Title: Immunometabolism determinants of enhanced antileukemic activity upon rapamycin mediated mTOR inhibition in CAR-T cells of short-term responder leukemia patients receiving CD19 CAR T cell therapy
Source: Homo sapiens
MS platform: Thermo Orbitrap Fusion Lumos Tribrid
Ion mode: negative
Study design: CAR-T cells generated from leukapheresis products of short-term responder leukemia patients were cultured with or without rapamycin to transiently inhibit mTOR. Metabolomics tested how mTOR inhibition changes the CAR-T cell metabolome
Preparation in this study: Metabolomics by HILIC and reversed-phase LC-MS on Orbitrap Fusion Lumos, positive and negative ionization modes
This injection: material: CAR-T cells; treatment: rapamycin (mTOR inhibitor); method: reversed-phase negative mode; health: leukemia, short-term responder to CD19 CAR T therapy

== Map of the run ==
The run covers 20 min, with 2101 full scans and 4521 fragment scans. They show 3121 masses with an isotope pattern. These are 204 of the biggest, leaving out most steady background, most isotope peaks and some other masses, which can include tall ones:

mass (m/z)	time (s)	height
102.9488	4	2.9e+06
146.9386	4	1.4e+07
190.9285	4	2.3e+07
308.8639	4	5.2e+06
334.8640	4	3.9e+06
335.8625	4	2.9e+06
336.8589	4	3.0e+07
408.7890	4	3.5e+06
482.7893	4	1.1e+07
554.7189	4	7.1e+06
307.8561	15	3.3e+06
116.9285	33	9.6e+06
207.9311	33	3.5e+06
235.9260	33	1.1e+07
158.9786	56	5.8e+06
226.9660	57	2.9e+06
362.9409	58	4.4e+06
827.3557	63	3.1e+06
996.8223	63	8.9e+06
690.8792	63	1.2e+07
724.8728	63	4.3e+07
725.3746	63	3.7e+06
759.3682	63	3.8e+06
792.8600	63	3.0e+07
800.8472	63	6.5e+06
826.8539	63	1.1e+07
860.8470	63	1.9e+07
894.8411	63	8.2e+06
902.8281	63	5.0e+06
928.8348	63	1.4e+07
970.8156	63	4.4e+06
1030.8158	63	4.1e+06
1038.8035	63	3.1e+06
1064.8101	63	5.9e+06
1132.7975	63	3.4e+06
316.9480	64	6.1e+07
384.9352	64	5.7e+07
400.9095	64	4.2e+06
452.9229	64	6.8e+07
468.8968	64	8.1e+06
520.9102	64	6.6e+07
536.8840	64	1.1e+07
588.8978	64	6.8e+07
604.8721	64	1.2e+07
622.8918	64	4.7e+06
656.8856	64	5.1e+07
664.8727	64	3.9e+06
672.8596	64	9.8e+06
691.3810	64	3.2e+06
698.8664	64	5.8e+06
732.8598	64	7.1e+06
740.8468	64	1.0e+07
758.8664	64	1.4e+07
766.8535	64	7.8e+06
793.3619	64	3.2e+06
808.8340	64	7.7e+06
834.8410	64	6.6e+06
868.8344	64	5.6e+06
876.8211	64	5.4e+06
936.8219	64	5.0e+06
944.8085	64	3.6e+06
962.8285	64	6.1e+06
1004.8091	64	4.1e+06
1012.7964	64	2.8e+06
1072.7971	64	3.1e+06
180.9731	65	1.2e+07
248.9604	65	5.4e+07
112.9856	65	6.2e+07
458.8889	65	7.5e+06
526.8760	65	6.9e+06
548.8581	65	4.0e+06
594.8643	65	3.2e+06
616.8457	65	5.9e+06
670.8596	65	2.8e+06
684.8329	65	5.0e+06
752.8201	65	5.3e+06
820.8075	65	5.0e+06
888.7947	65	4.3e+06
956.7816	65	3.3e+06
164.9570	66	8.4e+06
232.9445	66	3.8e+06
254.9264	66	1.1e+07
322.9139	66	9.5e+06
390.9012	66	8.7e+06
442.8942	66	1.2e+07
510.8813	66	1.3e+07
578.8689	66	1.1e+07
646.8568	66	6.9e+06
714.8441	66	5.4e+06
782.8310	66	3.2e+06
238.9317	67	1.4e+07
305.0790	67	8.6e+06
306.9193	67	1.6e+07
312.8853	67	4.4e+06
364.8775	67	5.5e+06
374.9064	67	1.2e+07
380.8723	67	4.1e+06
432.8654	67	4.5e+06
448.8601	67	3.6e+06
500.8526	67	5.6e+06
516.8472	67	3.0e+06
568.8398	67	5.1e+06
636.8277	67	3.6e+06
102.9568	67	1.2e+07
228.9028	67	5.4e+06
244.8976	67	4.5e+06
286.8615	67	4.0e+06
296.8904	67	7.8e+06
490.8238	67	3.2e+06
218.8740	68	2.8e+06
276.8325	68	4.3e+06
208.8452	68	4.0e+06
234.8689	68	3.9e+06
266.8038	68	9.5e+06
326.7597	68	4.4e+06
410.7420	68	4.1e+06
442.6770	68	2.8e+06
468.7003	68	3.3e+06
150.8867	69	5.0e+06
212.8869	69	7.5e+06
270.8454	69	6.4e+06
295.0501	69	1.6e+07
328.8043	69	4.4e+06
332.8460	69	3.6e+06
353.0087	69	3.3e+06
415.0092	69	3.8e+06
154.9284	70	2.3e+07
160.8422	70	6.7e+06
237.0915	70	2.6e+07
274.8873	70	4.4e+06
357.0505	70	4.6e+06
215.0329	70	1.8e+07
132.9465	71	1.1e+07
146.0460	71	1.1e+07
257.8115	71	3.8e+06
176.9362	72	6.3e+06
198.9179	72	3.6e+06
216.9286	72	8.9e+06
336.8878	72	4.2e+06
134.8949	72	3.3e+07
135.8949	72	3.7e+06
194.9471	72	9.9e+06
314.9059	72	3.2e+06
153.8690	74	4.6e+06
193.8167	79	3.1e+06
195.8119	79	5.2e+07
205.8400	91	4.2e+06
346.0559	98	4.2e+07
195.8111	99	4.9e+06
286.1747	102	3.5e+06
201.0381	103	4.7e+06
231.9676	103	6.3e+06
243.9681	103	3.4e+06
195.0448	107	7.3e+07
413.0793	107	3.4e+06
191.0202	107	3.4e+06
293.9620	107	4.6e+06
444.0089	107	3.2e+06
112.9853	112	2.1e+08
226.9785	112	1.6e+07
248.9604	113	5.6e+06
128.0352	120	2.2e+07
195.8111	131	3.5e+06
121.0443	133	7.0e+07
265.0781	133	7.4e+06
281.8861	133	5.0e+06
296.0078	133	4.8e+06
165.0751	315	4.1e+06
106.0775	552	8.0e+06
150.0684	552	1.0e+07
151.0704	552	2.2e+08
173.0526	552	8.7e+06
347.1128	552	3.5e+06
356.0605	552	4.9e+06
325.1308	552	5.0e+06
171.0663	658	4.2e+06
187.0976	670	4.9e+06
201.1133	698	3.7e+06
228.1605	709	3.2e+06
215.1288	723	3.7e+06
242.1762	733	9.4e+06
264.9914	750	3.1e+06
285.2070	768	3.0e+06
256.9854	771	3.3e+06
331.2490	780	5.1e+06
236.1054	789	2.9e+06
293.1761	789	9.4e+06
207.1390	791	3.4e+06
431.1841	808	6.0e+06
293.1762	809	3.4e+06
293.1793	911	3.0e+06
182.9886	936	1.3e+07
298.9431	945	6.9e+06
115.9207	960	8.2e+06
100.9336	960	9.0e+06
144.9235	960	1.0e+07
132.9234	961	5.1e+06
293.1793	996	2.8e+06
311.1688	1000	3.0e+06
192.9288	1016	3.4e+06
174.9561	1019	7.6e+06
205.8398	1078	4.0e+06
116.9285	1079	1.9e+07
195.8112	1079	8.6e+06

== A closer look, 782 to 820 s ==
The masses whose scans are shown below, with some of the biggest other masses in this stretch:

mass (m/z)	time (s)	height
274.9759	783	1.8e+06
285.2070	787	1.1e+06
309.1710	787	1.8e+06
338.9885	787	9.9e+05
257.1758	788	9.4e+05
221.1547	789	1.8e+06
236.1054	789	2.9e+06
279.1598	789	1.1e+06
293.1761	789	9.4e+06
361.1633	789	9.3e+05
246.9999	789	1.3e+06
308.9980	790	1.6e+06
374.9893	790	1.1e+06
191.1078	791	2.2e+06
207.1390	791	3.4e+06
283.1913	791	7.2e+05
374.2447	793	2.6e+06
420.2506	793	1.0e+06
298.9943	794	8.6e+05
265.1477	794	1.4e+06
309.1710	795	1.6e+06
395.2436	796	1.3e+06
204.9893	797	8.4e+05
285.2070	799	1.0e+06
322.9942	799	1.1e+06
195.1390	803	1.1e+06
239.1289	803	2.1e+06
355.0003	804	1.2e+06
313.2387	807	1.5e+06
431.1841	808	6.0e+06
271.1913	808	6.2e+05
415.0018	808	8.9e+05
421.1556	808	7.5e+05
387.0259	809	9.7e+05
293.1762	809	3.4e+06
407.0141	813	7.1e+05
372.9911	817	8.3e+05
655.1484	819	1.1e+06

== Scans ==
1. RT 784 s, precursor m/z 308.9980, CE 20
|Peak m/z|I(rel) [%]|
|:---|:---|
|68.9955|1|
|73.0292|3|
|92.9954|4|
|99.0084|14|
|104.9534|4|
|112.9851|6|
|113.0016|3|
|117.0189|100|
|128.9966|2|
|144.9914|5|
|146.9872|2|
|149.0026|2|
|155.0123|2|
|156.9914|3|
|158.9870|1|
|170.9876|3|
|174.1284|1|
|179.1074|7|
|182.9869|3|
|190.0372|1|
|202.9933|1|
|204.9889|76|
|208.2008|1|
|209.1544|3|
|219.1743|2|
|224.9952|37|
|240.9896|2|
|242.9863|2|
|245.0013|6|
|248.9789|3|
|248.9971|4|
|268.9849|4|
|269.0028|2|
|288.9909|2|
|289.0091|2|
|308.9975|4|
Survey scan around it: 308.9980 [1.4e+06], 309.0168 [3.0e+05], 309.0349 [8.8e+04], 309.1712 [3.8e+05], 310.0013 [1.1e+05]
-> No confident match or formula.

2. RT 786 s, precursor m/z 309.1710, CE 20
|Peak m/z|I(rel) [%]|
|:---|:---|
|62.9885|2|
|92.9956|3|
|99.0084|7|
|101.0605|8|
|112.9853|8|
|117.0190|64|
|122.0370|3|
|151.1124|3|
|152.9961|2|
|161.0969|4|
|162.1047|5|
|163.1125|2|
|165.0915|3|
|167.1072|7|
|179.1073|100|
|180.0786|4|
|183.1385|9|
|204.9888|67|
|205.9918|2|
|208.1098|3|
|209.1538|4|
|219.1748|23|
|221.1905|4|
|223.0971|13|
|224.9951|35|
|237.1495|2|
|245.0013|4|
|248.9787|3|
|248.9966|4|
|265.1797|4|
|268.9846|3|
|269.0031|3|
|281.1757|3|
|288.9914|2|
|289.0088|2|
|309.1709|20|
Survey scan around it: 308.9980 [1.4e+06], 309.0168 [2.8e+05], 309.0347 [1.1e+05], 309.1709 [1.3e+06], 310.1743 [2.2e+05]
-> Likely formula C17H26O5 ([M-H]-, ion C17H25O5-).
Fragment ions: 99.0084 C4H3O3-; 101.0605 C5H9O2-; 117.0190 C4H5O4-; 161.0969 C11H13O-; 167.1072 C10H15O2-; 179.1073 C11H15O2-; 183.1385 C11H19O2-; 219.1748 C15H23O- (loss of C2H2O4); 223.0971 C12H15O4- (loss of C5H10O); 309.1709 C17H25O5- (precursor)

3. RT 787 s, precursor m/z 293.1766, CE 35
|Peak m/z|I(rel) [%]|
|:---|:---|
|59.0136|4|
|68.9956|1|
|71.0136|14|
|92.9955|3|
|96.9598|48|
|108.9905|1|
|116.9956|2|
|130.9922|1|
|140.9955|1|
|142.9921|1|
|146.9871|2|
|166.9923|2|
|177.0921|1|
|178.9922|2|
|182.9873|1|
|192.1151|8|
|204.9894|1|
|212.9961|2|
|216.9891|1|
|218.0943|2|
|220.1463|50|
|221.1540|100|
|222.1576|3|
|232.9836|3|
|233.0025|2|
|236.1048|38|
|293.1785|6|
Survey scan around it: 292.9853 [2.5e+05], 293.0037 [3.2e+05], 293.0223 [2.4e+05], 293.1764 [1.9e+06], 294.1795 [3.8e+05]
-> Tentatively CC(C)(C)C1=CC(O)(CCC(=O)O)C=C(C(C)(C)C)C1=O (C17H26O4, [M-H]-). A better scan would help confirm this.
Fragment ions: 59.0136 C2H3O2-; 71.0136 C3H3O2-; 220.1463 C14H20O2-•; 221.1540 C14H21O2- (loss of C3H4O2); 236.1048 C13H16O4-•
Candidates for C17H26O4 [M-H]-, with the chance of each: 0.64 CC(C)(C)C1=CC(O)(CCC(=O)O)C=C(C(C)(C)C)C1=O; 0.09 2-(3,5-ditert-butyl-4-hydroxyphenoxy)propanoic acid, CC(Oc1cc(C(C)(C)C)c(O)c(C(C)(C)C)c1)C(=O)O; 0.27 something else

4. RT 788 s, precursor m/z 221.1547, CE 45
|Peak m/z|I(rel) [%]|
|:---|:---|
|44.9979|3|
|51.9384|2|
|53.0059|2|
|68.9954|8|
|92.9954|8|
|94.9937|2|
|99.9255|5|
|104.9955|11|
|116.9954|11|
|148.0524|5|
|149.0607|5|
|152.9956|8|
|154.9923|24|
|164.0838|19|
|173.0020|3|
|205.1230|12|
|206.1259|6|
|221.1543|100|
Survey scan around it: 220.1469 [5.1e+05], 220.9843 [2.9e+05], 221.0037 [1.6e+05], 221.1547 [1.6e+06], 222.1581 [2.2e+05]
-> Likely formula C14H22O2 ([M-H]-, ion C14H21O2-).

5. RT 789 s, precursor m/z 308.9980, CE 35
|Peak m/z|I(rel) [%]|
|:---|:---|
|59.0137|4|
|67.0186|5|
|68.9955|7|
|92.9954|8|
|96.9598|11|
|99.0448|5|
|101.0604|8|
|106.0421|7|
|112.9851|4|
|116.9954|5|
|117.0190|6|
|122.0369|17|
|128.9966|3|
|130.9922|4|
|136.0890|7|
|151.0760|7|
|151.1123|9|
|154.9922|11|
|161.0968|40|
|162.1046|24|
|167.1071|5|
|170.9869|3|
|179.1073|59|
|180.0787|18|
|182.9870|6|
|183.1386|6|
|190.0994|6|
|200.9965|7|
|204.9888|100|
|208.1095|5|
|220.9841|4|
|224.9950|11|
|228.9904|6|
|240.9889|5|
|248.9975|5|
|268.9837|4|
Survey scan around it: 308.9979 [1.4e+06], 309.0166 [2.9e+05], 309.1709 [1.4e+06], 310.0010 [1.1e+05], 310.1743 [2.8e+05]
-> No annotation. The spectrum may be mixed.

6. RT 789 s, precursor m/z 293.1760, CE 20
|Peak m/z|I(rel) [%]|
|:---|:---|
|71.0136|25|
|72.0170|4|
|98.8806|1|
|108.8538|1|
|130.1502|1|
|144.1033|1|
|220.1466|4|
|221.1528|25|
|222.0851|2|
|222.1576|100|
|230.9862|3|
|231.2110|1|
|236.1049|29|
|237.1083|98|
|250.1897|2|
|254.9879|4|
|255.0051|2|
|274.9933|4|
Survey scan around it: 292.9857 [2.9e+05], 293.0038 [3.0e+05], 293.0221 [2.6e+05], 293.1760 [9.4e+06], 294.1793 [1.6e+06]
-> Likely formula C17H26O4 ([M-H]-, ion C17H25O4-). Some main peaks are unassigned, so the spectrum may be mixed.

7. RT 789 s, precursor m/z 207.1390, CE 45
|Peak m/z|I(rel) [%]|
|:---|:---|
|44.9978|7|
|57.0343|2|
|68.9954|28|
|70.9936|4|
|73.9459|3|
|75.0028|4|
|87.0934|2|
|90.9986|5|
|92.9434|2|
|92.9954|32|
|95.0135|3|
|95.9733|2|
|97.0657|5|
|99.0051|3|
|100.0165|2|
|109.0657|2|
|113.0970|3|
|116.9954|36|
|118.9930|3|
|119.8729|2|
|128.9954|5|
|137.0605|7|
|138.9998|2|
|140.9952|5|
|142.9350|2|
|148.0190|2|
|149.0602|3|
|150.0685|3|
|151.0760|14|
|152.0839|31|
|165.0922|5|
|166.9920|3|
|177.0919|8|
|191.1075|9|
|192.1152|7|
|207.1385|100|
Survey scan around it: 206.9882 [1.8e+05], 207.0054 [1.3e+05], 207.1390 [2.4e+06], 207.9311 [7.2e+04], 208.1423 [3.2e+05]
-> Likely formula C13H20O2 ([M-H]-, ion C13H19O2-).

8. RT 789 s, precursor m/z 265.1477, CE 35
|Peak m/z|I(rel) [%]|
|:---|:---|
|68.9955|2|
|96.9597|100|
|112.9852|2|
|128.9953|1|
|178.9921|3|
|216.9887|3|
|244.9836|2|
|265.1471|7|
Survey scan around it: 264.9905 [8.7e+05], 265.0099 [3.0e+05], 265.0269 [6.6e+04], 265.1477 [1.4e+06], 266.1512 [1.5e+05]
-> Likely Dodecyl sulfate, CCCCCCCCCCCCOS(=O)(=O)O or a close isomer (C12H26O4S, [M-H]-). Class: Organic sulfuric acids and derivatives.
Fragment ions: 96.9597 HO4S-; 265.1471 C12H25O4S- (precursor)

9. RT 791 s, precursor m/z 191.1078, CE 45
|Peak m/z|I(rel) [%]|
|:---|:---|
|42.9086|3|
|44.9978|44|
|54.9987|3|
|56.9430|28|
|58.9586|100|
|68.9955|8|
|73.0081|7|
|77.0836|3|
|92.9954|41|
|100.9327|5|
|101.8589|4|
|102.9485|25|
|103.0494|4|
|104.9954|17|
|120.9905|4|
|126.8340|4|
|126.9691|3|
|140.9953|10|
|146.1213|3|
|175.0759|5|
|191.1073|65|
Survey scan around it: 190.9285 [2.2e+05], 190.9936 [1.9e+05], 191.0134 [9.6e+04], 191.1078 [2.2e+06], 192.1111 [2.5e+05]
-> Elutes with scan 7, which has this ion among its fragments, so it may be a piece formed before the scan. From this scan alone: Best ion formula, uncertain: C12H15O2-. Some main peaks are unassigned, so the spectrum may be mixed.

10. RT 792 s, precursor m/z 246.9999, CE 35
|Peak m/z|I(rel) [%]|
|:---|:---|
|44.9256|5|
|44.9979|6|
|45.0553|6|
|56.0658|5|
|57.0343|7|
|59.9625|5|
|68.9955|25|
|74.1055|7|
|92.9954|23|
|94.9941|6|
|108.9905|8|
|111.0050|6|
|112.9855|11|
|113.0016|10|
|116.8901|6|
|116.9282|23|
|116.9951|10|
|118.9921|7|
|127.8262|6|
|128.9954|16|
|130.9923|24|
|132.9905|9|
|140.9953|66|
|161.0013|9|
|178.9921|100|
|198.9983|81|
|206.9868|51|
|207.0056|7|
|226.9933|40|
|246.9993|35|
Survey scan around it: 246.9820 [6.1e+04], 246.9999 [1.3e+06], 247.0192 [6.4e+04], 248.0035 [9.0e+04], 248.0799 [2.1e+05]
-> Likely formula C8H3F7O ([M-H]-, ion C8H2F7O-).
Fragment ions: 68.9955 CF3-; 92.9954 C3F3-; 108.9905 C3F3O-; 116.9951 C5F3-; 132.9905 C5F3O-; 161.0013 C7HF4- (loss of CHF3O); 198.9983 C7HF6- (loss of CHFO); 226.9933 C8HF6O- (loss of HF); 246.9993 C8H2F7O- (precursor)
Candidates for C8H3F7O [M-H]-, with the chance of each: 0.10 4-fluoro-3,5-bis(trifluoromethyl)phenol, Oc1cc(C(F)(F)F)c(F)c(C(F)(F)F)c1; 0.08 2-fluoro-3,5-bis(trifluoromethyl)phenol, Oc1cc(C(F)(F)F)cc(C(F)(F)F)c1F; 0.07 3-fluoro-4,5-bis(trifluoromethyl)phenol, Oc1cc(F)c(C(F)(F)F)c(C(F)(F)F)c1; 0.04 2-fluoro-3,4-bis(trifluoromethyl)phenol, Oc1ccc(C(F)(F)F)c(C(F)(F)F)c1F; 0.04 3-fluoro-2,5-bis(trifluoromethyl)phenol, Oc1cc(C(F)(F)F)cc(F)c1C(F)(F)F; 0.67 something else

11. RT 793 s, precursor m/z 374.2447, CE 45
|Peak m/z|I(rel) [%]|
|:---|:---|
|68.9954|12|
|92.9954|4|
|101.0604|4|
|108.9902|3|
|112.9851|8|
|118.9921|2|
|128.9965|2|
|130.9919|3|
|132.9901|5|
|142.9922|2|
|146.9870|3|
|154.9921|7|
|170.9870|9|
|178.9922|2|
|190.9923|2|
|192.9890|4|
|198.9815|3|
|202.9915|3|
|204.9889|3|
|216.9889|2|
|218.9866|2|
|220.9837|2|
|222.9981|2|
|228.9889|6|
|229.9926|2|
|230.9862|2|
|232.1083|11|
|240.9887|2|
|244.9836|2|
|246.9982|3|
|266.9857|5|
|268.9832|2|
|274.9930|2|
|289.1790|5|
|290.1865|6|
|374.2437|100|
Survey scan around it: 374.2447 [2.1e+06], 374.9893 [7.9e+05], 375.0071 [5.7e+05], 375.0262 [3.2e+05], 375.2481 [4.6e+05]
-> Best ion formula, uncertain: C21H32N3O3-.

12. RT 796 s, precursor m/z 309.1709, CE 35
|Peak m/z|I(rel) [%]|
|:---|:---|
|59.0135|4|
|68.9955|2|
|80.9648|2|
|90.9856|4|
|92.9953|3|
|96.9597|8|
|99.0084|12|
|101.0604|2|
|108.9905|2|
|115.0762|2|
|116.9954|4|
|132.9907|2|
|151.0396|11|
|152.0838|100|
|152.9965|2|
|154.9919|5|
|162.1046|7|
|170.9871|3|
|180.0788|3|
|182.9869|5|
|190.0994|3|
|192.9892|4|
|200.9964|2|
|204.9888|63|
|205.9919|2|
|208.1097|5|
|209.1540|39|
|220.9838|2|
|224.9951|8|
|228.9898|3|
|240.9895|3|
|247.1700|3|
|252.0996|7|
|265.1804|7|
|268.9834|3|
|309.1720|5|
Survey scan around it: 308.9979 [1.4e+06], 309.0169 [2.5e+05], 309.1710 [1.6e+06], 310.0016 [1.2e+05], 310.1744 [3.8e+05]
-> Best ion formula, uncertain: C17H25O5-. The spectrum may be mixed.
Fragment ions: 99.0084 C4H3O3-; 151.0396 C8H7O3-; 152.0838 C9H12O2-•; 209.1540 C13H21O2-; 265.1804 C16H25O3- (loss of CO2); 309.1720 C17H25O5- (precursor)

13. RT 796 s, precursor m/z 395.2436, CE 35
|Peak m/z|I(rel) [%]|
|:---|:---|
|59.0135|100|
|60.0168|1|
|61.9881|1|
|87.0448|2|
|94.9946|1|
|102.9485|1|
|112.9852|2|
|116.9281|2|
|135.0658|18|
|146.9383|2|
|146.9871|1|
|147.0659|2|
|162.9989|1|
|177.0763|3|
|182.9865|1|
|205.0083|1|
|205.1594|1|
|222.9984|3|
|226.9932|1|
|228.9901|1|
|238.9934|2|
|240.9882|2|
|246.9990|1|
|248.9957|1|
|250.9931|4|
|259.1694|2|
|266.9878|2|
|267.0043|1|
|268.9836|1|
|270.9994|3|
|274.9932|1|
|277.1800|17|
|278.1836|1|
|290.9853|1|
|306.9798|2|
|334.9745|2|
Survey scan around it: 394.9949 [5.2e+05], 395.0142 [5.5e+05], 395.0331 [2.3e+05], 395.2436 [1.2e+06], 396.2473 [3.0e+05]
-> Likely CC(C)(C)c1cc(CCC(=O)OCC(CO)(CO)CO)cc(C(C)(C)C)c1O (C22H36O6, [M-H]-). The spectrum may be mixed.
Fragment ions: 59.0135 C2H3O2- acetate or sugar cross-ring ion; 135.0658 C5H11O4- (piece *OCC(CO)(CO)CO); 277.1800 C17H25O3- (piece *OC(=O)CCc1cc(C(C)(C)C)c(O)c(C(C)(C)C)c1)
Candidates for C22H36O6 [M-H]-, with the chance of each: 0.71 CC(C)(C)c1cc(CCC(=O)OCC(CO)(CO)CO)cc(C(C)(C)C)c1O; 0.03 CCCCc1cc(CCC(=O)OCC(CO)(CO)CO)cc(CCCC)c1O; 0.26 something else

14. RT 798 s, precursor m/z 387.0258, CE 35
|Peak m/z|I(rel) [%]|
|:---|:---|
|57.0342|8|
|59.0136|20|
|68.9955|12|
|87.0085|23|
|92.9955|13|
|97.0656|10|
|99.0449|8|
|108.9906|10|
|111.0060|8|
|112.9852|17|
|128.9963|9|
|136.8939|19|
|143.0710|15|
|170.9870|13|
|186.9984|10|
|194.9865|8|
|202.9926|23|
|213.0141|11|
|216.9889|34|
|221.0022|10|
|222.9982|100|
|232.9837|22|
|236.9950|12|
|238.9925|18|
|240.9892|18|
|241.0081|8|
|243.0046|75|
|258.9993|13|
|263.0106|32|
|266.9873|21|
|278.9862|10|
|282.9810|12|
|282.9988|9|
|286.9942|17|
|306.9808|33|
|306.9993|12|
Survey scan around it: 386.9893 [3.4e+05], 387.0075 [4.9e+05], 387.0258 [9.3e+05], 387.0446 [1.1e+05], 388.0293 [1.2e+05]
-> No confident match or formula. The spectrum may be mixed.

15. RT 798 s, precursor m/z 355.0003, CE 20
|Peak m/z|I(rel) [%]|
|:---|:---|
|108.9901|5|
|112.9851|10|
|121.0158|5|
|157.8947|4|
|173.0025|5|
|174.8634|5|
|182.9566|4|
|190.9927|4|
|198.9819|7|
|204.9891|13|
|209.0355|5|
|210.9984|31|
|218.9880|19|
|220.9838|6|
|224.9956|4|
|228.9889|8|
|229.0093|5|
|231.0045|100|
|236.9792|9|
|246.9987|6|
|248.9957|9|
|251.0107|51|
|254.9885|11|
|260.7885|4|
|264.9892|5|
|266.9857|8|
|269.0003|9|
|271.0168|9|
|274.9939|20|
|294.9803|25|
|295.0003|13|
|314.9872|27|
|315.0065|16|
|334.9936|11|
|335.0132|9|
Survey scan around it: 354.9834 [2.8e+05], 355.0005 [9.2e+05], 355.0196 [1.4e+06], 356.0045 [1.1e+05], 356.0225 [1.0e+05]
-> Reads as metal adduct ion. The spectrum may be mixed.

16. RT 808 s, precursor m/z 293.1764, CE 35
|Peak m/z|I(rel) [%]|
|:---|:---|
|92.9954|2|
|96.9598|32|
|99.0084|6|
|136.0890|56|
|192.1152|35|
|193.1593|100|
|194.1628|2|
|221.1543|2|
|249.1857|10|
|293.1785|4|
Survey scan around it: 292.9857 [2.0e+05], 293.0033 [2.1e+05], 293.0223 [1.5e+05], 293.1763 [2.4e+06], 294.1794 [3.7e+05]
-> Likely formula C17H26O4 ([M-H]-, ion C17H25O4-).
Fragment ions: 99.0084 C4H3O3-; 136.0890 C9H12O-•; 192.1152 C12H16O2-•; 193.1593 C13H21O-; 249.1857 C16H25O2- (loss of CO2)

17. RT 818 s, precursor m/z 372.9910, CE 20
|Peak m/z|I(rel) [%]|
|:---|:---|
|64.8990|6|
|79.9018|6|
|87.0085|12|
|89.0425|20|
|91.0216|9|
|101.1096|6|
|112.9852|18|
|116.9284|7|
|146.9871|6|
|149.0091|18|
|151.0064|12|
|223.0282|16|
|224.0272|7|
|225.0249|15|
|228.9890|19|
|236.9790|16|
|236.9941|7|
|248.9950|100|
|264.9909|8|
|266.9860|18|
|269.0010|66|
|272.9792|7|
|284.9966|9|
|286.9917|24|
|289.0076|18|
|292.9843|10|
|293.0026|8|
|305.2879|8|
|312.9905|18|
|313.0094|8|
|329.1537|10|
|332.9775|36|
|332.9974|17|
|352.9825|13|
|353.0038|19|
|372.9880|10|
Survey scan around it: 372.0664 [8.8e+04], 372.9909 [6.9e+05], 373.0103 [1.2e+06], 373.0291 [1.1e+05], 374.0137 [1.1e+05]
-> Unassigned. The spectrum may be mixed.

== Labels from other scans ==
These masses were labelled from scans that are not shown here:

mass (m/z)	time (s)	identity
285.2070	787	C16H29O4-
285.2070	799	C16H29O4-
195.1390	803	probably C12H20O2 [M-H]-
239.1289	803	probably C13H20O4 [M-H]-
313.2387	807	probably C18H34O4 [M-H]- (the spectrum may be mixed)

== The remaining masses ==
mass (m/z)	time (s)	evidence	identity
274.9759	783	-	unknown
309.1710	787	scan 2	probably C17H26O5 [M-H]-
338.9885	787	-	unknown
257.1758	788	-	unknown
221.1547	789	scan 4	probably C14H22O2 [M-H]-
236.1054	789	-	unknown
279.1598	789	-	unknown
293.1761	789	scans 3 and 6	tentatively CC(C)(C)C1=CC(O)(CCC(=O)O)C=C(C(C)(C)C)C1=O, C17H26O4 [M-H]-, usually a lab contaminant
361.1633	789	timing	probably [M-H+HCOONa]- of the molecule that gives 293.1761 (tentatively CC(C)(C)C1=CC(O)(CCC(=O)O)C=C(C(C)(C)C)C1=O), usually a lab contaminant
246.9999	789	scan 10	probably C8H3F7O [M-H]-
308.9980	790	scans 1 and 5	unknown
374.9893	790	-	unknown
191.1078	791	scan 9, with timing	C12H15O2-, probably an in-source fragment of the molecule that gives 207.1390 (C13H20O2)
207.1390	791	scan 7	probably C13H20O2 [M-H]-
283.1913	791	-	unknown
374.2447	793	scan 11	tentatively C21H32N3O3-
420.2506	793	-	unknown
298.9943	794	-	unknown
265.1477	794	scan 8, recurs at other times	likely Dodecyl sulfate or an isomer, C12H26O4S [M-H]-, usually a lab contaminant (perhaps background, or a peak's tail)
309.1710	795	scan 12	tentatively C17H25O5- (the spectrum may be mixed)
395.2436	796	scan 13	likely CC(C)(C)c1cc(CCC(=O)OCC(CO)(CO)CO)cc(C(C)(C)C)c1O, C22H36O6 [M-H]- (the spectrum may be mixed), usually a lab contaminant
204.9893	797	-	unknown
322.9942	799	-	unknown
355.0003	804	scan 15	probably a metal adduct ion
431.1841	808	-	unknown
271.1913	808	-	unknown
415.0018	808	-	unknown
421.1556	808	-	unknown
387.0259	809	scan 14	unknown
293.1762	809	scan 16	probably C17H26O4 [M-H]-
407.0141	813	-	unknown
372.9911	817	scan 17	unknown
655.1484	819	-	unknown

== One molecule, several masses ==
- At 789 s, 2 masses probably come from one molecule, tentatively CC(C)(C)C1=CC(O)(CCC(=O)O)C=C(C(C)(C)C)C1=O (C17H26O4), usually a lab contaminant: 293.1761 [M-H]- and 361.1633 [M-H+HCOONa]-.
- At 791 s, 2 masses probably come from one molecule, C13H20O2: 207.1390 [M-H]- and 191.1078 fragment.